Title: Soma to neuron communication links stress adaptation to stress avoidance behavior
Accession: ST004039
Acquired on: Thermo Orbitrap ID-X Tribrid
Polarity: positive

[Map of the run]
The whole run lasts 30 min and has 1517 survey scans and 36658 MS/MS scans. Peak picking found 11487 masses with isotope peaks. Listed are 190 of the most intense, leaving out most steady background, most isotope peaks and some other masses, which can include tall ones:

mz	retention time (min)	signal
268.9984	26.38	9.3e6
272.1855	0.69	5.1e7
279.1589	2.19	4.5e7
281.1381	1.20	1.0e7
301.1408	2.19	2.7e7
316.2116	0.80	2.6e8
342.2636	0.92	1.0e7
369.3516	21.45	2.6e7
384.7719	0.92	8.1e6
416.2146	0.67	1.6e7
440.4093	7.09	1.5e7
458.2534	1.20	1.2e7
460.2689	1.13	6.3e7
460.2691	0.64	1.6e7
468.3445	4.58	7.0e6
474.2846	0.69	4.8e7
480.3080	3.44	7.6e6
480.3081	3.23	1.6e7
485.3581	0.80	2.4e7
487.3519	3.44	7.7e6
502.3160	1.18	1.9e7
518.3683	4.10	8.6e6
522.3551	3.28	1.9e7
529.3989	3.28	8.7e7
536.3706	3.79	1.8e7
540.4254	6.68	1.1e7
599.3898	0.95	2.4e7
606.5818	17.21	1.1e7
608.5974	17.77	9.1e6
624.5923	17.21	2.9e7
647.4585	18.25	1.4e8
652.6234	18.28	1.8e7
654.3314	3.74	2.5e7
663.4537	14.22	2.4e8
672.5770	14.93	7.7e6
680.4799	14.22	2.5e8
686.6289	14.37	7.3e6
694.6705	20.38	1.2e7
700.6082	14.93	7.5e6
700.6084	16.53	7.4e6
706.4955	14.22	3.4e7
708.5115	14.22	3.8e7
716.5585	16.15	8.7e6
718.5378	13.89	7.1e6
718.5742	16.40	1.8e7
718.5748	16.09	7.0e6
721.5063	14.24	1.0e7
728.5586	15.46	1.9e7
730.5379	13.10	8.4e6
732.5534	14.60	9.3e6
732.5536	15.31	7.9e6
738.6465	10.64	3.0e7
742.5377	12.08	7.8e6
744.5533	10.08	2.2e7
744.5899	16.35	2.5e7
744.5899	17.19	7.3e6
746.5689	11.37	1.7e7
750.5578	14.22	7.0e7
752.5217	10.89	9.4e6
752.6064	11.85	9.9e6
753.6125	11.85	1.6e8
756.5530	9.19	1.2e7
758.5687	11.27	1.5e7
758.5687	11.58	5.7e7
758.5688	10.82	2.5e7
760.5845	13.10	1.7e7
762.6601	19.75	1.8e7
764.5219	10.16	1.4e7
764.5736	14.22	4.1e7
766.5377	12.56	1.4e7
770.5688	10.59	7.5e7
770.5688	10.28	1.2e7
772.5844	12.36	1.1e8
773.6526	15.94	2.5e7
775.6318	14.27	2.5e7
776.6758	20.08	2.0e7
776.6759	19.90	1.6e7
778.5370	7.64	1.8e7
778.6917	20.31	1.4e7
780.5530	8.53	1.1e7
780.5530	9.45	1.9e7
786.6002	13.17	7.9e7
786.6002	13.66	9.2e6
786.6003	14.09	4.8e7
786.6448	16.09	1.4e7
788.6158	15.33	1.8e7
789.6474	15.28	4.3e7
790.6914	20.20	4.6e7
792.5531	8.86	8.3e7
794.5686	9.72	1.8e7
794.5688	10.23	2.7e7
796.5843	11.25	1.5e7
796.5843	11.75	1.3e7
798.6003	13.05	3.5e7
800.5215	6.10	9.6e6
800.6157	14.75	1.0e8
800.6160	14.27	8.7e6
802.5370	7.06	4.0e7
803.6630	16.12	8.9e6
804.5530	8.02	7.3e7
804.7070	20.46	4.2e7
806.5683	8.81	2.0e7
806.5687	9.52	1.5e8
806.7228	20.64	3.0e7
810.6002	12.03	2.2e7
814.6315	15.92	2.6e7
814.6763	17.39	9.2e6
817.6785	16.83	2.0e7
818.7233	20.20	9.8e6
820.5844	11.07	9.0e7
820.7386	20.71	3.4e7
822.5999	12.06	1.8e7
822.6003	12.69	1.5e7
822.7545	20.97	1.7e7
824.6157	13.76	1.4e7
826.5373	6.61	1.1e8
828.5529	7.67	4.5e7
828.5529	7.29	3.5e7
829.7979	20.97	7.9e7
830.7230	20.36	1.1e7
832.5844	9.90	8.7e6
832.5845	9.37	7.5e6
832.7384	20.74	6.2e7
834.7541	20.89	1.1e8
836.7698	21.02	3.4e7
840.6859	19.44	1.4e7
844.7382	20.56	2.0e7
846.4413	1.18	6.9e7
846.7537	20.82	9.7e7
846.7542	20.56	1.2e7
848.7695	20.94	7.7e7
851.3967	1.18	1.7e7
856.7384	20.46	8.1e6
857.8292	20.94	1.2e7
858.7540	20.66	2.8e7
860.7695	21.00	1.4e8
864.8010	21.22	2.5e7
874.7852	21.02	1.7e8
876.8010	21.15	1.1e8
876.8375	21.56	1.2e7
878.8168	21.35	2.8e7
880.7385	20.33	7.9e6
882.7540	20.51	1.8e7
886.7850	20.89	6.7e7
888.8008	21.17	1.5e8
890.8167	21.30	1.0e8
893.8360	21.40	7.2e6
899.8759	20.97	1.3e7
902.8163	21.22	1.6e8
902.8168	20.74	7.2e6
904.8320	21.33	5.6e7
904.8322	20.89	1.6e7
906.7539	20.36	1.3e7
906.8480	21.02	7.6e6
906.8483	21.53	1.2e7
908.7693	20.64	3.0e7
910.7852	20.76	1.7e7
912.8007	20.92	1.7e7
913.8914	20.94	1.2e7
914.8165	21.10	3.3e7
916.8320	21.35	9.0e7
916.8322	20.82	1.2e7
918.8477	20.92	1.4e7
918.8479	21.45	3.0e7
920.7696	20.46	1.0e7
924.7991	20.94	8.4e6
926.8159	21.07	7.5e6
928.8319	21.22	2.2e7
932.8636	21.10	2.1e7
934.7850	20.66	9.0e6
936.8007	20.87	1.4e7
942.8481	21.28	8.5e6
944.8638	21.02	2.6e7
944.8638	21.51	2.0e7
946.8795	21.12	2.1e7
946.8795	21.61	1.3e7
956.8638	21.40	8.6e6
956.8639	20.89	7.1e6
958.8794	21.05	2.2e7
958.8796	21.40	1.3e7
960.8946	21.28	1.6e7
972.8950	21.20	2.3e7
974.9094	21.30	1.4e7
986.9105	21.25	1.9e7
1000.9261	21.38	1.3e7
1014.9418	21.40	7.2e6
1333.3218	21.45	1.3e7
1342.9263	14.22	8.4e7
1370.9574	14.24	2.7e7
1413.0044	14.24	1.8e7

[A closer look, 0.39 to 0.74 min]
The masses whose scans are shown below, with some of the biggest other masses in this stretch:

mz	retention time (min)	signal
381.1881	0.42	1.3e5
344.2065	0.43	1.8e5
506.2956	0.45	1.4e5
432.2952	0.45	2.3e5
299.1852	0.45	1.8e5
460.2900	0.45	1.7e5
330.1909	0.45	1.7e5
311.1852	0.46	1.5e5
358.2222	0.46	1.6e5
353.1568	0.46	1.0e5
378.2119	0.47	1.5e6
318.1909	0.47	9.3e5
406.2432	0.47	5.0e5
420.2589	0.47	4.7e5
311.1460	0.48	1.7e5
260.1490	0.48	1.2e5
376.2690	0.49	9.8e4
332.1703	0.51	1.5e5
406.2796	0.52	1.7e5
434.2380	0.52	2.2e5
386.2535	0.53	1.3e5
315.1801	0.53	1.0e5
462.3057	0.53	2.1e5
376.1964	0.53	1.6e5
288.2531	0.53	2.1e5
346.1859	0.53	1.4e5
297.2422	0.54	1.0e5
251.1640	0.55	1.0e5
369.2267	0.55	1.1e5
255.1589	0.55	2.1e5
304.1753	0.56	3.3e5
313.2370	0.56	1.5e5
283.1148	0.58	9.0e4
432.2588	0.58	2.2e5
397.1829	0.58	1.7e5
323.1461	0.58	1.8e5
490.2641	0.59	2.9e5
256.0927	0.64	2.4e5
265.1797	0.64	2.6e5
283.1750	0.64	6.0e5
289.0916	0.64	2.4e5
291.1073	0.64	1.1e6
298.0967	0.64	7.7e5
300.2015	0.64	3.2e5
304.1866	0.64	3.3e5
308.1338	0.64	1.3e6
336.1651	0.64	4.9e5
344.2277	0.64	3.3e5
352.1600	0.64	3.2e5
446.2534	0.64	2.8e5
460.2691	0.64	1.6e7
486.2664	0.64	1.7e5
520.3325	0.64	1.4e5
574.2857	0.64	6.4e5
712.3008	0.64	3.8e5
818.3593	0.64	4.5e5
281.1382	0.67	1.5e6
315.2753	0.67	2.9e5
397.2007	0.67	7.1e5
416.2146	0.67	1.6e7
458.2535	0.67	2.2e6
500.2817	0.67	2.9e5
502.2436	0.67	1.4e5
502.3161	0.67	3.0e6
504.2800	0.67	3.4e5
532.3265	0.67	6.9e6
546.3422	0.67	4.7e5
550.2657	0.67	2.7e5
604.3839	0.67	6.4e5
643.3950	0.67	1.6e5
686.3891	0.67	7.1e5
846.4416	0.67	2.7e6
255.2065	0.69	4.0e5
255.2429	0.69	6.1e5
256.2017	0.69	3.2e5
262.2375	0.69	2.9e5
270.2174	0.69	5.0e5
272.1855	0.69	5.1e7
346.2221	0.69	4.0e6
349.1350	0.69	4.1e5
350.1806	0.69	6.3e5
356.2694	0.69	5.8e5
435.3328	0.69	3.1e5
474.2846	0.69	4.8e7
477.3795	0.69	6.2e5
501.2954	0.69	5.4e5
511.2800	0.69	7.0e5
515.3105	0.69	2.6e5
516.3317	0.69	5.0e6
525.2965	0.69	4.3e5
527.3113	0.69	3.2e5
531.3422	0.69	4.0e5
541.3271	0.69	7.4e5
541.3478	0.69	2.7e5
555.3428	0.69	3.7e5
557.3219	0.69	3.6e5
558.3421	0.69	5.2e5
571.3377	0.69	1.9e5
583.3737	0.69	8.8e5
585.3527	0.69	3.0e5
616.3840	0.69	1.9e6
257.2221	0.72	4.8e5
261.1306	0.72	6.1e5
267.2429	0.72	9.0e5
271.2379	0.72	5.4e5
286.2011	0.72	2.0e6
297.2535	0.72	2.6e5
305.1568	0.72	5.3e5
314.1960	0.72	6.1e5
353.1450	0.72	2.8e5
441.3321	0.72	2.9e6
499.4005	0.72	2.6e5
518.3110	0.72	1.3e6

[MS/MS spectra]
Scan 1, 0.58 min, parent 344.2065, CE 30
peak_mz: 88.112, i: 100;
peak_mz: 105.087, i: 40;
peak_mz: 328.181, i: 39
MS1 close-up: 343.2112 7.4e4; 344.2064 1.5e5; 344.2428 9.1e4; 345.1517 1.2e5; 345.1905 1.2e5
Ion formula probably C17H30NO6+. A better scan would help confirm this. The spectrum may be mixed.
Peaks:
88.112: C5H14N+

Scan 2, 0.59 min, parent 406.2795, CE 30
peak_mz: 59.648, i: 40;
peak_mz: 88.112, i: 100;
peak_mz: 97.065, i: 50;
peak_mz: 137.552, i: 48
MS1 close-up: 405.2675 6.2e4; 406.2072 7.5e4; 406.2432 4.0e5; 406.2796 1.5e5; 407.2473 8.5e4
Ion formula probably C20H40NO7+. A better scan would help confirm this. The spectrum may be mixed.
Peaks:
88.112: C5H14N+
97.065: C6H9O+

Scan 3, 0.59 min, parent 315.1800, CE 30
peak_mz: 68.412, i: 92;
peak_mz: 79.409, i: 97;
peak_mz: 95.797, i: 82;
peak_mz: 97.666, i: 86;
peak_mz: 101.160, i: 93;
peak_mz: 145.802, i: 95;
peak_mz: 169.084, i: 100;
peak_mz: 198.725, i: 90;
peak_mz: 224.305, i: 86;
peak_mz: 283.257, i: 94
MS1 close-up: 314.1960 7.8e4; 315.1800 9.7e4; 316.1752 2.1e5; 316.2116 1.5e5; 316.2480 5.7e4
Ion formula probably C16H27O6+. This ion alone may not settle the call. Much of the strong signal is not assigned to this ion. The spectrum may be mixed.

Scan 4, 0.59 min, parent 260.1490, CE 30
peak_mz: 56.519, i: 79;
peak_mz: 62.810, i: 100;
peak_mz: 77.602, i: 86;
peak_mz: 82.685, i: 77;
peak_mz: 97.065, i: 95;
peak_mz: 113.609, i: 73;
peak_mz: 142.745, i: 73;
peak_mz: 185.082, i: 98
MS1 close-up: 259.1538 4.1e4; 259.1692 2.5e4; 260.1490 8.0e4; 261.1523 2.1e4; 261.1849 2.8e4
Ion formula C12H22NO5+; adduct and structure open. A better scan would help confirm this. Much of the strong signal is not assigned to this ion.

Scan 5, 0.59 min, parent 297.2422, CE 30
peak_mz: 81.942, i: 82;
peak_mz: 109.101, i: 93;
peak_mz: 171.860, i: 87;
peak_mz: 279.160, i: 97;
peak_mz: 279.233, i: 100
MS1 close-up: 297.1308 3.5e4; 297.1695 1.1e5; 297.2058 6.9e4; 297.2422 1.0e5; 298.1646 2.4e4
Likely formula C18H32O3 ([M+H]+, ion C18H33O3+). The spectrum may be mixed.

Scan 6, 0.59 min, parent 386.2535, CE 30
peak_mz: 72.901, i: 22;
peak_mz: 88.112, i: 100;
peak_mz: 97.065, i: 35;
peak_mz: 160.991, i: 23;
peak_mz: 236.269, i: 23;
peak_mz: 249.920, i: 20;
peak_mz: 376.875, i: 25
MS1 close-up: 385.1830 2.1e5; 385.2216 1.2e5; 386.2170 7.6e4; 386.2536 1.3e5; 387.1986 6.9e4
Ion formula probably C20H36NO6+. A better scan would help confirm this. The spectrum may be mixed.
Peaks:
88.112: C5H14N+
97.065: C6H9O+

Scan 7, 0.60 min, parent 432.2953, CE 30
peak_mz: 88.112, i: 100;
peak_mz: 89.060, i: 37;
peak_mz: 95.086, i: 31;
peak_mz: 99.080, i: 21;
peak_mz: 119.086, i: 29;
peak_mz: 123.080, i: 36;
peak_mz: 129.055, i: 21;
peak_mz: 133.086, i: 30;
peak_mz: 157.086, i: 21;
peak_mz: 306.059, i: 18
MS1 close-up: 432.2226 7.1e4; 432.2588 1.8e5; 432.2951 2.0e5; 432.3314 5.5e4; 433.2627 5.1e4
Ion formula probably C22H42NO7+. A better scan would help confirm this. The spectrum may be mixed.
Peaks:
88.112: C5H14N+
89.060: C4H9O2+
95.086: C7H11+
99.080: C6H11O+
119.086: C9H11+
123.080: C8H11O+
129.055: C6H9O3+
133.086: C6H13O3+
157.086: C8H13O3+

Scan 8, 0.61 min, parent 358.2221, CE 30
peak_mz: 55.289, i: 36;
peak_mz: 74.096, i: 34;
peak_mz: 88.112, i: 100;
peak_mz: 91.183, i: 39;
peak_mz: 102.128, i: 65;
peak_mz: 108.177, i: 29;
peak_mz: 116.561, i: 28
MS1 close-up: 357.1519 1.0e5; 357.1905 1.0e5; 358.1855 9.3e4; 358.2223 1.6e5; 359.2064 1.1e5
Ion formula probably C18H32NO6+. A better scan would help confirm this. The spectrum may be mixed.
Peaks:
74.096: C4H12N+
88.112: C5H14N+
102.128: C6H16N+

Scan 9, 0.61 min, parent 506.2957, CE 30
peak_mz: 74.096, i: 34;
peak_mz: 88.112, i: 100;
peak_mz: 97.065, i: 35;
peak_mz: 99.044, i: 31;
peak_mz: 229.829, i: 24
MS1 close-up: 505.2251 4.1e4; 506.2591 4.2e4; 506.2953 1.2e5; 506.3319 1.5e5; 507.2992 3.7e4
Candidate ion formulas, none certain: C24H44NO10+ 0.81. Under C24H44NO10+: peaks explained: 99.044 C5H7O2+, 97.065 C6H9O+. The spectrum may be mixed.

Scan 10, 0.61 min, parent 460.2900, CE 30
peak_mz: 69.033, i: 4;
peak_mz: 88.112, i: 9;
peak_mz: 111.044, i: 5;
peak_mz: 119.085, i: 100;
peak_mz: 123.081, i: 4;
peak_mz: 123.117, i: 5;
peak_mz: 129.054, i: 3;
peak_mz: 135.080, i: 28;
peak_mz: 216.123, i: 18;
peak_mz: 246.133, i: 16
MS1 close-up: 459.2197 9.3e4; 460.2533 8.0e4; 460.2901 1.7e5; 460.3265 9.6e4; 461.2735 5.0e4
Candidate ion formulas, none certain: C23H42NO8+ 0.91. Under C23H42NO8+: assigned ions: 246.133 C11H20NO5+, 216.123 C10H18NO4+, 135.080 C9H11O+, 123.117 C9H15+, 123.081 C8H11O+, 119.085 C9H11+, 111.044 C6H7O2+. The spectrum may be mixed.

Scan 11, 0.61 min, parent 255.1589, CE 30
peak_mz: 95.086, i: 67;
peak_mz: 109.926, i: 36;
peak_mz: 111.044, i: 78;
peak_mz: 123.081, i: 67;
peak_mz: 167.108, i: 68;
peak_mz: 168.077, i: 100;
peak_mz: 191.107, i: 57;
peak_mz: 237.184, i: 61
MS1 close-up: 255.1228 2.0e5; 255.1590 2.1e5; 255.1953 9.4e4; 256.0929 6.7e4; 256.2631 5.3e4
Ion formula probably C14H23O4+. A better scan would help confirm this. The spectrum may be mixed.
Peaks:
95.086: C7H11+
111.044: C6H7O2+
123.081: C8H11O+
168.077: C9H12O3+•
191.107: C12H15O2+

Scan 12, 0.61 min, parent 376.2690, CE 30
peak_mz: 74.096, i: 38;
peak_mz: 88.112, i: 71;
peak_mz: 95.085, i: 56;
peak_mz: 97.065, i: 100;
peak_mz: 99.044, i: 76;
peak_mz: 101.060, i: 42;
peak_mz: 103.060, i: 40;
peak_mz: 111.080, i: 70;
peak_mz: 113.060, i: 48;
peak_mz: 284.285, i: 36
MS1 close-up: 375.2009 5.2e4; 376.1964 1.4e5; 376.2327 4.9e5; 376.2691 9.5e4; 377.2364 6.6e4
Ion formula probably C19H38NO6+. A better scan would help confirm this. The spectrum may be mixed.
Peaks:
74.096: C4H12N+
88.112: C5H14N+
95.085: C7H11+
97.065: C6H9O+
99.044: C5H7O2+
101.060: C5H9O2+
111.080: C7H11O+
113.060: C6H9O2+

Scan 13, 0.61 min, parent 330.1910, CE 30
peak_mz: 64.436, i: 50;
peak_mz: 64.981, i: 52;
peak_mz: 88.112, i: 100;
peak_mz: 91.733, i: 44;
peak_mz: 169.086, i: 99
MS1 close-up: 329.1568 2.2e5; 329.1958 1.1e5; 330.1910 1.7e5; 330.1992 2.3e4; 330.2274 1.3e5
Ion formula probably C16H28NO6+. The spectrum may be mixed.
Peaks:
88.112: C5H14N+
169.086: C9H13O3+

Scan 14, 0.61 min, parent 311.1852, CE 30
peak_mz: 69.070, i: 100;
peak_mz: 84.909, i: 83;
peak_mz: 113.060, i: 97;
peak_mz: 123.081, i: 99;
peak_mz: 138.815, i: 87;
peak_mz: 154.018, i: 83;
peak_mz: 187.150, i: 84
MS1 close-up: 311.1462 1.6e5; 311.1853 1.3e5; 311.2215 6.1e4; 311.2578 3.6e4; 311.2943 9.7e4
Ion formula probably C17H27O5+. A better scan would help confirm this. The spectrum may be mixed.

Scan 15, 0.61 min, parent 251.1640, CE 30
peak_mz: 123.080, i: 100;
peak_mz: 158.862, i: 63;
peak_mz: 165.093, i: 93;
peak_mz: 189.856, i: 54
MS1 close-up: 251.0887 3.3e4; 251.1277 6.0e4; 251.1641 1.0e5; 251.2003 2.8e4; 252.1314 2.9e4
Ion formula C15H23O3+; adduct and structure open. Much of the strong signal is not assigned to this ion. The spectrum may be mixed.

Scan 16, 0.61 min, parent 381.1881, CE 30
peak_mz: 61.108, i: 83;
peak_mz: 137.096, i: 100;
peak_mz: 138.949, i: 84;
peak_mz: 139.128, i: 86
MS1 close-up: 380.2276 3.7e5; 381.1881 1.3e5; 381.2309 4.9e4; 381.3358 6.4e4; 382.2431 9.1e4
Ion formula probably C18H30NaO7+. This ion alone may not settle the call. Much of the strong signal is not assigned to this ion. The spectrum may be mixed.

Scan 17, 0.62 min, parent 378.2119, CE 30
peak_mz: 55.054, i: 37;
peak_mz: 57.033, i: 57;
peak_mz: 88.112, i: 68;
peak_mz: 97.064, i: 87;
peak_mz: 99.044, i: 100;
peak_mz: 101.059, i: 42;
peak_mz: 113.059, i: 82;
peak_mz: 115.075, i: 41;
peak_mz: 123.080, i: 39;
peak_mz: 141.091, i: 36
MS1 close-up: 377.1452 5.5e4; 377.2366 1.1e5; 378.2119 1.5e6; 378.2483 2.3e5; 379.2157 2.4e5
Ion formula C17H32NO8+; adduct and structure open.
Peaks:
55.054: C4H7+
57.033: C3H5O+
97.064: C6H9O+
99.044: C5H7O2+
101.059: C5H9O2+
113.059: C6H9O2+
115.075: C6H11O2+
123.080: C8H11O+
141.091: C8H13O2+

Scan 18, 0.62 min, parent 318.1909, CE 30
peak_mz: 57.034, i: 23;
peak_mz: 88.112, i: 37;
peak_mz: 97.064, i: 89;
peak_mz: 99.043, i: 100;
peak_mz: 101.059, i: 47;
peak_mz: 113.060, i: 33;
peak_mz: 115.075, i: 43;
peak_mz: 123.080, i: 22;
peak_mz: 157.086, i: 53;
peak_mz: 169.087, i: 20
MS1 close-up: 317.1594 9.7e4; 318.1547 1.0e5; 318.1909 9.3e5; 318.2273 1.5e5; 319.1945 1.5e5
Ion formula probably C15H28NO6+.
Peaks:
57.034: C3H5O+
97.064: C6H9O+
99.043: C5H7O2+
101.059: C5H9O2+
113.060: C6H9O2+
115.075: C6H11O2+
123.080: C8H11O+
157.086: C8H13O3+

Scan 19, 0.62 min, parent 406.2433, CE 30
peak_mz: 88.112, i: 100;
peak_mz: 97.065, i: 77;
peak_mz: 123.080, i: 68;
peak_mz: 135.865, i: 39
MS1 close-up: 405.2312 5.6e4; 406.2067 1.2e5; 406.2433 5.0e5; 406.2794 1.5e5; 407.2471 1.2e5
Ion formula probably C19H36NO8+. A better scan would help confirm this.
Peaks:
88.112: C5H14N+
97.065: C6H9O+
123.080: C8H11O+

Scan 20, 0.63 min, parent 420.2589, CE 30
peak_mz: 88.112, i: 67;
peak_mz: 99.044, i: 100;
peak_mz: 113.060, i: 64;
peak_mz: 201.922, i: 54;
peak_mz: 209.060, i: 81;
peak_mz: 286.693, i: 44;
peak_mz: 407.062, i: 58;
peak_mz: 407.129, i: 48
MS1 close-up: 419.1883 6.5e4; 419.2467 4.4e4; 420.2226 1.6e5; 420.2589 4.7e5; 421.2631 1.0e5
Ion formula probably C20H38NO8+.
Peaks:
88.112: C5H14N+
99.044: C5H7O2+
113.060: C6H9O2+
209.060: C14H9O2+

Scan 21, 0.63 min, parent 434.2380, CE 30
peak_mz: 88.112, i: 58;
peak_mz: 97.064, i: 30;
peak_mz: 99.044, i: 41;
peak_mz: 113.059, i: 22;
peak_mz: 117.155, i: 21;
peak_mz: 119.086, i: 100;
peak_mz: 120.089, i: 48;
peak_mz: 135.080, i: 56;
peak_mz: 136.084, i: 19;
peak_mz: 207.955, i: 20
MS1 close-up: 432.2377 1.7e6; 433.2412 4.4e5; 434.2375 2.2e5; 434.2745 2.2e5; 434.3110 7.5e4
Low-mass fragments fit 135.080 C9H11O+, 119.086 C9H11+, 113.059 C6H9O2+, 99.044 C5H7O2+, 97.064 C6H9O+, 88.112 C5H14N+. The spectrum may be mixed.

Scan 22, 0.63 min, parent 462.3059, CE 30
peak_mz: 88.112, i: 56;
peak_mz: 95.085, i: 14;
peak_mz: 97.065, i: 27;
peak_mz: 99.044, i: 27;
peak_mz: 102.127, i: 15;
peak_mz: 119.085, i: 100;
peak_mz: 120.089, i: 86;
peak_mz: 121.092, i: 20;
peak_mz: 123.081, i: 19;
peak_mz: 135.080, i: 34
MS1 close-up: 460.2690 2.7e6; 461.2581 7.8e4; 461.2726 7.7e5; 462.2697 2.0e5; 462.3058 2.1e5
Low-mass fragments fit 135.080 C9H11O+, 123.081 C8H11O+, 119.085 C9H11+, 102.127 C6H16N+, 99.044 C5H7O2+, 97.065 C6H9O+, 95.085 C7H11+, 88.112 C5H14N+. The spectrum may be mixed.

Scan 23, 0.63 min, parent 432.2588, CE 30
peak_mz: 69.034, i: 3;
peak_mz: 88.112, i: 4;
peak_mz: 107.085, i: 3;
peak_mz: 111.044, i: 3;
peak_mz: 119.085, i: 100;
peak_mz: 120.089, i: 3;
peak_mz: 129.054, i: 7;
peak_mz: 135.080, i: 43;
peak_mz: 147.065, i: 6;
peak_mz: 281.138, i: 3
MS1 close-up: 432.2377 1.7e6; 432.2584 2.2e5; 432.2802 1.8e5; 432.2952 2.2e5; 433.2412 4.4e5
Ion formula probably C21H38NO8+. This spectrum alone may not be enough to confirm it. The spectrum may be mixed.
Peaks:
119.085: C9H11+
129.054: C6H9O3+
135.080: C9H11O+
147.065: C6H11O4+

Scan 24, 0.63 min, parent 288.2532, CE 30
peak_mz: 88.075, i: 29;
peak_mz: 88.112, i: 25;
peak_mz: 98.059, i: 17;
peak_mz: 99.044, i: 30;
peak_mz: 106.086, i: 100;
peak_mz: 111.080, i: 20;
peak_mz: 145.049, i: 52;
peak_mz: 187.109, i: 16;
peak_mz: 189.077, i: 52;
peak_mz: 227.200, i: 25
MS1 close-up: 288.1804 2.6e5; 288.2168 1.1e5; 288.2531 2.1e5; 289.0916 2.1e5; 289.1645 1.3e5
Tentatively Lauryl diethanolamide, CCCCCCCCCCCC(=O)N(CCO)CCO or a related isomer (C16H33NO3, [M+H]+). The spectrum may be mixed.
Peaks:
88.075: C4H10NO+
88.112: C5H14N+
98.059: C5H8NO+
99.044: C5H7O2+
106.086: C4H12NO2+
111.080: C7H11O+
227.200: C14H27O2+ loss of C2H7NO

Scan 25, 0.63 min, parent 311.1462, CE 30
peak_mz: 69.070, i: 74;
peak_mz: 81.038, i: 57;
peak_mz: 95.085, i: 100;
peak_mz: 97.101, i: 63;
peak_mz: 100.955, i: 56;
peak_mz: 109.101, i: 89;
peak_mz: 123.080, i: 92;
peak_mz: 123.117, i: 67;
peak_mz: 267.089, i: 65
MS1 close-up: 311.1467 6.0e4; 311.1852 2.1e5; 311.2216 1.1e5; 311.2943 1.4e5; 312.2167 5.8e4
Likely formula C14H24O6 ([M+Na]+, ion C14H24NaO6+). This ion alone may not settle the call. The spectrum may be mixed.
Peaks:
69.070: C5H9+
95.085: C7H11+
97.101: C7H13+
109.101: C8H13+
123.080: C8H11O+
123.117: C9H15+

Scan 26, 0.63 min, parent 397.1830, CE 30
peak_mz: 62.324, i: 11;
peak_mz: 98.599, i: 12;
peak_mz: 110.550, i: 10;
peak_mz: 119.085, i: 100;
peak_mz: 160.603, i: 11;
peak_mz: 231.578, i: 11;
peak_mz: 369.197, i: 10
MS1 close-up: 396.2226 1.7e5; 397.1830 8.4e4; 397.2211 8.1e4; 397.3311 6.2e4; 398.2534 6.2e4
Ion formula probably C18H30NaO8+. This ion alone may not settle the call. The spectrum may be mixed.
Peaks:
119.085: C9H11+

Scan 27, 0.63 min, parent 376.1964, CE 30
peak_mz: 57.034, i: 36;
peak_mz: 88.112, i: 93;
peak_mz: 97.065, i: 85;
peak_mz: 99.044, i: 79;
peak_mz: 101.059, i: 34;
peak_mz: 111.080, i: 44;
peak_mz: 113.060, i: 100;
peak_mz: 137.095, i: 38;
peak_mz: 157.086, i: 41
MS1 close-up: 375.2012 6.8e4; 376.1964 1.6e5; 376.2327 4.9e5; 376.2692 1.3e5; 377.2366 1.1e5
Ion formula probably C17H30NO8+. The spectrum may be mixed.
Peaks:
57.034: C3H5O+
88.112: C5H14N+
97.065: C6H9O+
99.044: C5H7O2+
101.059: C5H9O2+
111.080: C7H11O+
113.060: C6H9O2+
137.095: C9H13O+
157.086: C8H13O3+

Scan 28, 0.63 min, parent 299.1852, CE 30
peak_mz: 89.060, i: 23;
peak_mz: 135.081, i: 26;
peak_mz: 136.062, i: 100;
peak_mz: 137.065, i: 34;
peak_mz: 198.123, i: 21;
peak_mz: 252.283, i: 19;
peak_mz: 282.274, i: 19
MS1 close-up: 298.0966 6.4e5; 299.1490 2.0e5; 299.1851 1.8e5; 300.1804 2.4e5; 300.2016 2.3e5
Ion formula C16H27O5+; adduct and structure open. This ion alone may not settle the call. Much of the strong signal is not assigned to this ion. The spectrum may be mixed.

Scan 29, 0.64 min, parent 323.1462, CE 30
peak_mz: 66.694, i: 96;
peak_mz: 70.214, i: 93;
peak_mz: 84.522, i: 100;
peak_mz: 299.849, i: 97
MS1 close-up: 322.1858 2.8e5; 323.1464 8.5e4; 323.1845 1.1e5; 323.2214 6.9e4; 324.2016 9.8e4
Ion formula probably C15H24NaO6+. This ion alone may not settle the call. Much of the strong signal is not assigned to this ion. The spectrum may be mixed.

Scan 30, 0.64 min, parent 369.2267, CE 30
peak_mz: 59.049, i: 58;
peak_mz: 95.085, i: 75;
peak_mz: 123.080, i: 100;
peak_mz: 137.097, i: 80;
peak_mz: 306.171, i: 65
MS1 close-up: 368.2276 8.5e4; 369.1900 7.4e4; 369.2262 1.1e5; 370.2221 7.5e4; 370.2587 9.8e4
Ion formula probably C20H33O6+. A better scan would help confirm this. The spectrum may be mixed.
Peaks:
59.049: C3H7O+
95.085: C7H11+
123.080: C8H11O+
137.097: C9H13O+

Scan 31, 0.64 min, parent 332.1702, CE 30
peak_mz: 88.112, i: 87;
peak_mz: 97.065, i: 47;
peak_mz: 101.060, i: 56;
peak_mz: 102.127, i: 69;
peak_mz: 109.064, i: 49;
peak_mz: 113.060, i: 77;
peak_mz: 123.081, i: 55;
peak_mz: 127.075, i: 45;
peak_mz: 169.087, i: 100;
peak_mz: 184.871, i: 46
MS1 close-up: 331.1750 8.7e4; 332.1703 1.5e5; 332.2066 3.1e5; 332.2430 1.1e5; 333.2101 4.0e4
Ion formula probably C15H26NO7+. A better scan would help confirm this. The spectrum may be mixed.
Peaks:
88.112: C5H14N+
97.065: C6H9O+
101.060: C5H9O2+
102.127: C6H16N+
113.060: C6H9O2+
127.075: C7H11O2+

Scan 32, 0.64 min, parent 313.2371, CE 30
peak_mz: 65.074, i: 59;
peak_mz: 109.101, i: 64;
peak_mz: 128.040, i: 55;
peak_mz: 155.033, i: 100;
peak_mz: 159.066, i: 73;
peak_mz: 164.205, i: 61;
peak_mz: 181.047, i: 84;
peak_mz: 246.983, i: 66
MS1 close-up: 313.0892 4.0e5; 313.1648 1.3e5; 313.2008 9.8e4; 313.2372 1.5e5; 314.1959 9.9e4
Ion formula probably C18H33O4+. The spectrum may be mixed.

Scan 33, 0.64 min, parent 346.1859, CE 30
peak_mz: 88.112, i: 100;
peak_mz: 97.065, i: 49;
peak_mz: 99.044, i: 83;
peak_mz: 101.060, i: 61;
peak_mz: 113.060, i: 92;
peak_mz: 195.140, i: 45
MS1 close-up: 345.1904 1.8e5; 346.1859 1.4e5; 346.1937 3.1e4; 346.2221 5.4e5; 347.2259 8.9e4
Ion formula probably C16H28NO7+. A better scan would help confirm this. The spectrum may be mixed.
Peaks:
88.112: C5H14N+
97.065: C6H9O+
99.044: C5H7O2+
101.060: C5H9O2+
113.060: C6H9O2+

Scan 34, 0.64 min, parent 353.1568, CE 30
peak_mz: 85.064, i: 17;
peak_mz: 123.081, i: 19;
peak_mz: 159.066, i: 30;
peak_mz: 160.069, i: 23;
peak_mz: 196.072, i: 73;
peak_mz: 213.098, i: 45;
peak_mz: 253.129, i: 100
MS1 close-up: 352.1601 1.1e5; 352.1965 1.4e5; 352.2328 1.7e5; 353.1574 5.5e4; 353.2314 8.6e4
Ion formula probably C16H26NaO7+. This ion alone may not settle the call. The spectrum may be mixed.
Peaks:
85.064: C5H9O+
123.081: C8H11O+
196.072: C10H12O4+•
253.129: C10H21O7+

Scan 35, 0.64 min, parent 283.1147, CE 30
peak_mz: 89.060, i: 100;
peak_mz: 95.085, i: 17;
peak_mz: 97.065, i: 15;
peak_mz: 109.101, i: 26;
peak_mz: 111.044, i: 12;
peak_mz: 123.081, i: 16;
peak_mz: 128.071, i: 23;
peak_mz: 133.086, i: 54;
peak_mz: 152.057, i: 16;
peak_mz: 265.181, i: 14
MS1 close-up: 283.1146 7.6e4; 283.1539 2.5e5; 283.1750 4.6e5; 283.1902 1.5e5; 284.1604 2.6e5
Ion formula probably C12H20NaO6+. This ion alone may not settle the call. The spectrum may be mixed.
Peaks:
89.060: C4H9O2+
95.085: C7H11+
97.065: C6H9O+
109.101: C8H13+
111.044: C6H7O2+
123.081: C8H11O+
133.086: C6H13O3+

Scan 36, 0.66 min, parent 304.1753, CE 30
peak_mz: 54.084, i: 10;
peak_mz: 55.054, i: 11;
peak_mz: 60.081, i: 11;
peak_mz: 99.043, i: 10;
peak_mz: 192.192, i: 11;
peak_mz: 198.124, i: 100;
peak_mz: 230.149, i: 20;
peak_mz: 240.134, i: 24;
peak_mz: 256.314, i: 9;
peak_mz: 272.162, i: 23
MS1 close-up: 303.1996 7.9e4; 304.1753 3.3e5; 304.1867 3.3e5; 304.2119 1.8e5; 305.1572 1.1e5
Ion formula probably C14H26NO6+. This ion alone may not settle the call. The spectrum may be mixed.

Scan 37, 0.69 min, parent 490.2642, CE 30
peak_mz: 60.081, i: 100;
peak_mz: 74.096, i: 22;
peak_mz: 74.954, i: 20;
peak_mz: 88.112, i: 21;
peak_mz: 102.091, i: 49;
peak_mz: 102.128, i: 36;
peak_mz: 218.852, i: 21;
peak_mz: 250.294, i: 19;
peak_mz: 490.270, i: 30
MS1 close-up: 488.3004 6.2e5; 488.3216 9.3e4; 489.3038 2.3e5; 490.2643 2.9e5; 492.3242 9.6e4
Candidate ion formulas, none certain: C23H40NO10+ 0.77. Low-mass fragments fit 102.128 C6H16N+, 102.091 C5H12NO+, 88.112 C5H14N+, 74.096 C4H12N+, 60.081 C3H10N+.

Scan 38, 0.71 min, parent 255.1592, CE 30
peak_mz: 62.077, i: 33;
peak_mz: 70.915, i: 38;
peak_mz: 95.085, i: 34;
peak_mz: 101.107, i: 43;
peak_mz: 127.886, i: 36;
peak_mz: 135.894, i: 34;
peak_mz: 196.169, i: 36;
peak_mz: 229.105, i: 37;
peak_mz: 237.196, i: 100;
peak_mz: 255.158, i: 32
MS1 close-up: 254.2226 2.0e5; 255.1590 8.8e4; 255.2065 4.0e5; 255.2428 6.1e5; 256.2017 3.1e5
Ion formula probably C14H23O4+. A better scan would help confirm this. The spectrum may be mixed.

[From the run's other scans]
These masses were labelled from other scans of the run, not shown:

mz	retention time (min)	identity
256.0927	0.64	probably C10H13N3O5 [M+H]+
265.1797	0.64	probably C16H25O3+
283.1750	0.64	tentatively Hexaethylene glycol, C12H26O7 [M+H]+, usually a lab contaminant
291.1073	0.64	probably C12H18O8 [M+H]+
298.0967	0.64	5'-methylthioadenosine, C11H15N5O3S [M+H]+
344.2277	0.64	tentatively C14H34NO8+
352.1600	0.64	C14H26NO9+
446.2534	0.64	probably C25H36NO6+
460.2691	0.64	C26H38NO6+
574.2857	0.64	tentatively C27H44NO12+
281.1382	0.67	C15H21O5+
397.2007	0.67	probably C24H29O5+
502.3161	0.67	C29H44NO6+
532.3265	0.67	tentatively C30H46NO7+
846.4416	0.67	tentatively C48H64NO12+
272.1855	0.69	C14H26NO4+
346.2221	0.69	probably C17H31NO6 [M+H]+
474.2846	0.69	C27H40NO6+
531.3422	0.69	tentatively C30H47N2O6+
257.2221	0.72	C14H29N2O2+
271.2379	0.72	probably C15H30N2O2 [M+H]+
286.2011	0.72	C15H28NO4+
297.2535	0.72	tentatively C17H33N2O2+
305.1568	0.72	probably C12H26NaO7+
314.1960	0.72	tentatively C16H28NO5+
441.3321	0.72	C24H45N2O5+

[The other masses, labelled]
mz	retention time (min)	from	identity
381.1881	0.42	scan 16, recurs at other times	tentatively C18H30NaO7+ (the spectrum may be mixed) (perhaps background, or a peak's tail)
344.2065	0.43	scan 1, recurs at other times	tentatively C17H30NO6+ (the spectrum may be mixed) (perhaps background, or a peak's tail)
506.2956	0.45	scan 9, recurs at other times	unknown (perhaps background, or a peak's tail)
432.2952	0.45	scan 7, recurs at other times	tentatively C22H42NO7+ (the spectrum may be mixed) (perhaps background, or a peak's tail)
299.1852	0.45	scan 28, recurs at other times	probably C16H27O5+ (the spectrum may be mixed) (perhaps background, or a peak's tail)
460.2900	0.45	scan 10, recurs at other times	unknown (perhaps background, or a peak's tail)
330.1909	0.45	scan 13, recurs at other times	tentatively C16H28NO6+ (the spectrum may be mixed) (perhaps background, or a peak's tail)
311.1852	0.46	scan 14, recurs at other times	tentatively C17H27O5+ (the spectrum may be mixed) (perhaps background, or a peak's tail)
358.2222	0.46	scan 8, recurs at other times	tentatively C18H32NO6+ (the spectrum may be mixed) (perhaps background, or a peak's tail)
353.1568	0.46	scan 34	tentatively C16H26NaO7+ (the spectrum may be mixed)
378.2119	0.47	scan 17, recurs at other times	C17H32NO8+ (perhaps background, or a peak's tail)
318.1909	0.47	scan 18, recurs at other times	tentatively C15H28NO6+ (perhaps background, or a peak's tail)
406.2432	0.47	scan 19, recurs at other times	tentatively C19H36NO8+ (perhaps background, or a peak's tail)
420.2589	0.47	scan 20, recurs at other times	tentatively C20H38NO8+ (perhaps background, or a peak's tail)
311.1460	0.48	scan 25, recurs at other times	probably C14H24O6 [M+Na]+ (the spectrum may be mixed) (perhaps background, or a peak's tail)
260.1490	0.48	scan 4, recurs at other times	probably C12H22NO5+ (the spectrum may be mixed) (perhaps background, or a peak's tail)
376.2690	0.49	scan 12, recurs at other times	tentatively C19H38NO6+ (the spectrum may be mixed) (perhaps background, or a peak's tail)
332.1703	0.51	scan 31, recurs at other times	tentatively C15H26NO7+ (the spectrum may be mixed) (perhaps background, or a peak's tail)
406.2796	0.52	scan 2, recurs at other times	tentatively C20H40NO7+ (the spectrum may be mixed) (perhaps background, or a peak's tail)
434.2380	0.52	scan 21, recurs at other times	unknown (perhaps background, or a peak's tail)
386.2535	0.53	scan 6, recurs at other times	tentatively C20H36NO6+ (the spectrum may be mixed) (perhaps background, or a peak's tail)
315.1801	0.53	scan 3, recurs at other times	tentatively C16H27O6+ (the spectrum may be mixed) (perhaps background, or a peak's tail)
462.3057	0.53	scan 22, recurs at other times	unknown (perhaps background, or a peak's tail)
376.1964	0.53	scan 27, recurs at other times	tentatively C17H30NO8+ (the spectrum may be mixed) (perhaps background, or a peak's tail)
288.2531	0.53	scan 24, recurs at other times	tentatively Lauryl diethanolamide or an isomer, C16H33NO3 [M+H]+ (the spectrum may be mixed), usually a lab contaminant (perhaps background, or a peak's tail)
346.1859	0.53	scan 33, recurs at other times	tentatively C16H28NO7+ (the spectrum may be mixed) (perhaps background, or a peak's tail)
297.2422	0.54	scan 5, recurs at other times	probably C18H32O3 [M+H]+ (the spectrum may be mixed) (perhaps background, or a peak's tail)
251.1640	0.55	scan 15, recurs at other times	probably C15H23O3+ (the spectrum may be mixed) (perhaps background, or a peak's tail)
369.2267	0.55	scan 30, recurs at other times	tentatively C20H33O6+ (the spectrum may be mixed) (perhaps background, or a peak's tail)
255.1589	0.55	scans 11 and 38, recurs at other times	tentatively C14H23O4+ (the spectrum may be mixed) (perhaps background, or a peak's tail)
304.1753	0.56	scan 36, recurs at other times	tentatively C14H26NO6+ (the spectrum may be mixed) (perhaps background, or a peak's tail)
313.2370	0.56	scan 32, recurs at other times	tentatively C18H33O4+ (the spectrum may be mixed) (perhaps background, or a peak's tail)
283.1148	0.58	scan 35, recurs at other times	tentatively C12H20NaO6+ (the spectrum may be mixed) (perhaps background, or a peak's tail)
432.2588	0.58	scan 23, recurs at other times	tentatively C21H38NO8+ (the spectrum may be mixed) (perhaps background, or a peak's tail)
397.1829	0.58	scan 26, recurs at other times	tentatively C18H30NaO8+ (the spectrum may be mixed) (perhaps background, or a peak's tail)
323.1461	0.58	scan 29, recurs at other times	tentatively C15H24NaO6+ (the spectrum may be mixed) (perhaps background, or a peak's tail)
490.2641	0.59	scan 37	unknown
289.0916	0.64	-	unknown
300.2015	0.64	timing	probably [M+NH4]+ of the molecule that gives 283.1750 (tentatively Hexaethylene glycol), usually a lab contaminant
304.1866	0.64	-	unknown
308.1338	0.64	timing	probably [M+NH4]+ of the molecule that gives 291.1073 (C12H18O8)
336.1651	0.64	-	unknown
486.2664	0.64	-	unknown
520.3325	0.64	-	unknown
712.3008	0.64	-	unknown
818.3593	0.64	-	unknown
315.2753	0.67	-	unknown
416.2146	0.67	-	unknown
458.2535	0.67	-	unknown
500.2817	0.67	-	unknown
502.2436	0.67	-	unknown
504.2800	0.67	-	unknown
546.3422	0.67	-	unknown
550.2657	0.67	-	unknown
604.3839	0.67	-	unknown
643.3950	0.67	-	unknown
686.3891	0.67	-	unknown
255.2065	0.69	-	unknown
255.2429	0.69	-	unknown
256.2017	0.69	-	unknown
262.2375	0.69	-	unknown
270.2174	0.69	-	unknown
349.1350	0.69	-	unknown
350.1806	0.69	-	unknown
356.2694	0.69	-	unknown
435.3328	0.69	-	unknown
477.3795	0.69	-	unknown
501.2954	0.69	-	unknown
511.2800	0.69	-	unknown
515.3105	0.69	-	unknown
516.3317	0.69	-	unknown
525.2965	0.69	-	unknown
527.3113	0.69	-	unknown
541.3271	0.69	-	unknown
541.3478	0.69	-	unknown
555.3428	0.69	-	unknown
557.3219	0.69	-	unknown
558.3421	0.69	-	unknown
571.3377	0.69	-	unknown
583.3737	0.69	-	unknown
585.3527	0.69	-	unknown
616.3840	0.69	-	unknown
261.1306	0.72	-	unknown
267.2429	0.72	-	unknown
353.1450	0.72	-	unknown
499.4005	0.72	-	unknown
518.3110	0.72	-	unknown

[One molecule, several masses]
- At 0.64 min, 2 masses probably come from one molecule, tentatively Hexaethylene glycol (C12H26O7), usually a lab contaminant: 283.1750 [M+H]+ and 300.2015 [M+NH4]+.
- At 0.64 min, 2 masses probably come from one molecule, C12H18O8: 291.1073 [M+H]+ and 308.1338 [M+NH4]+.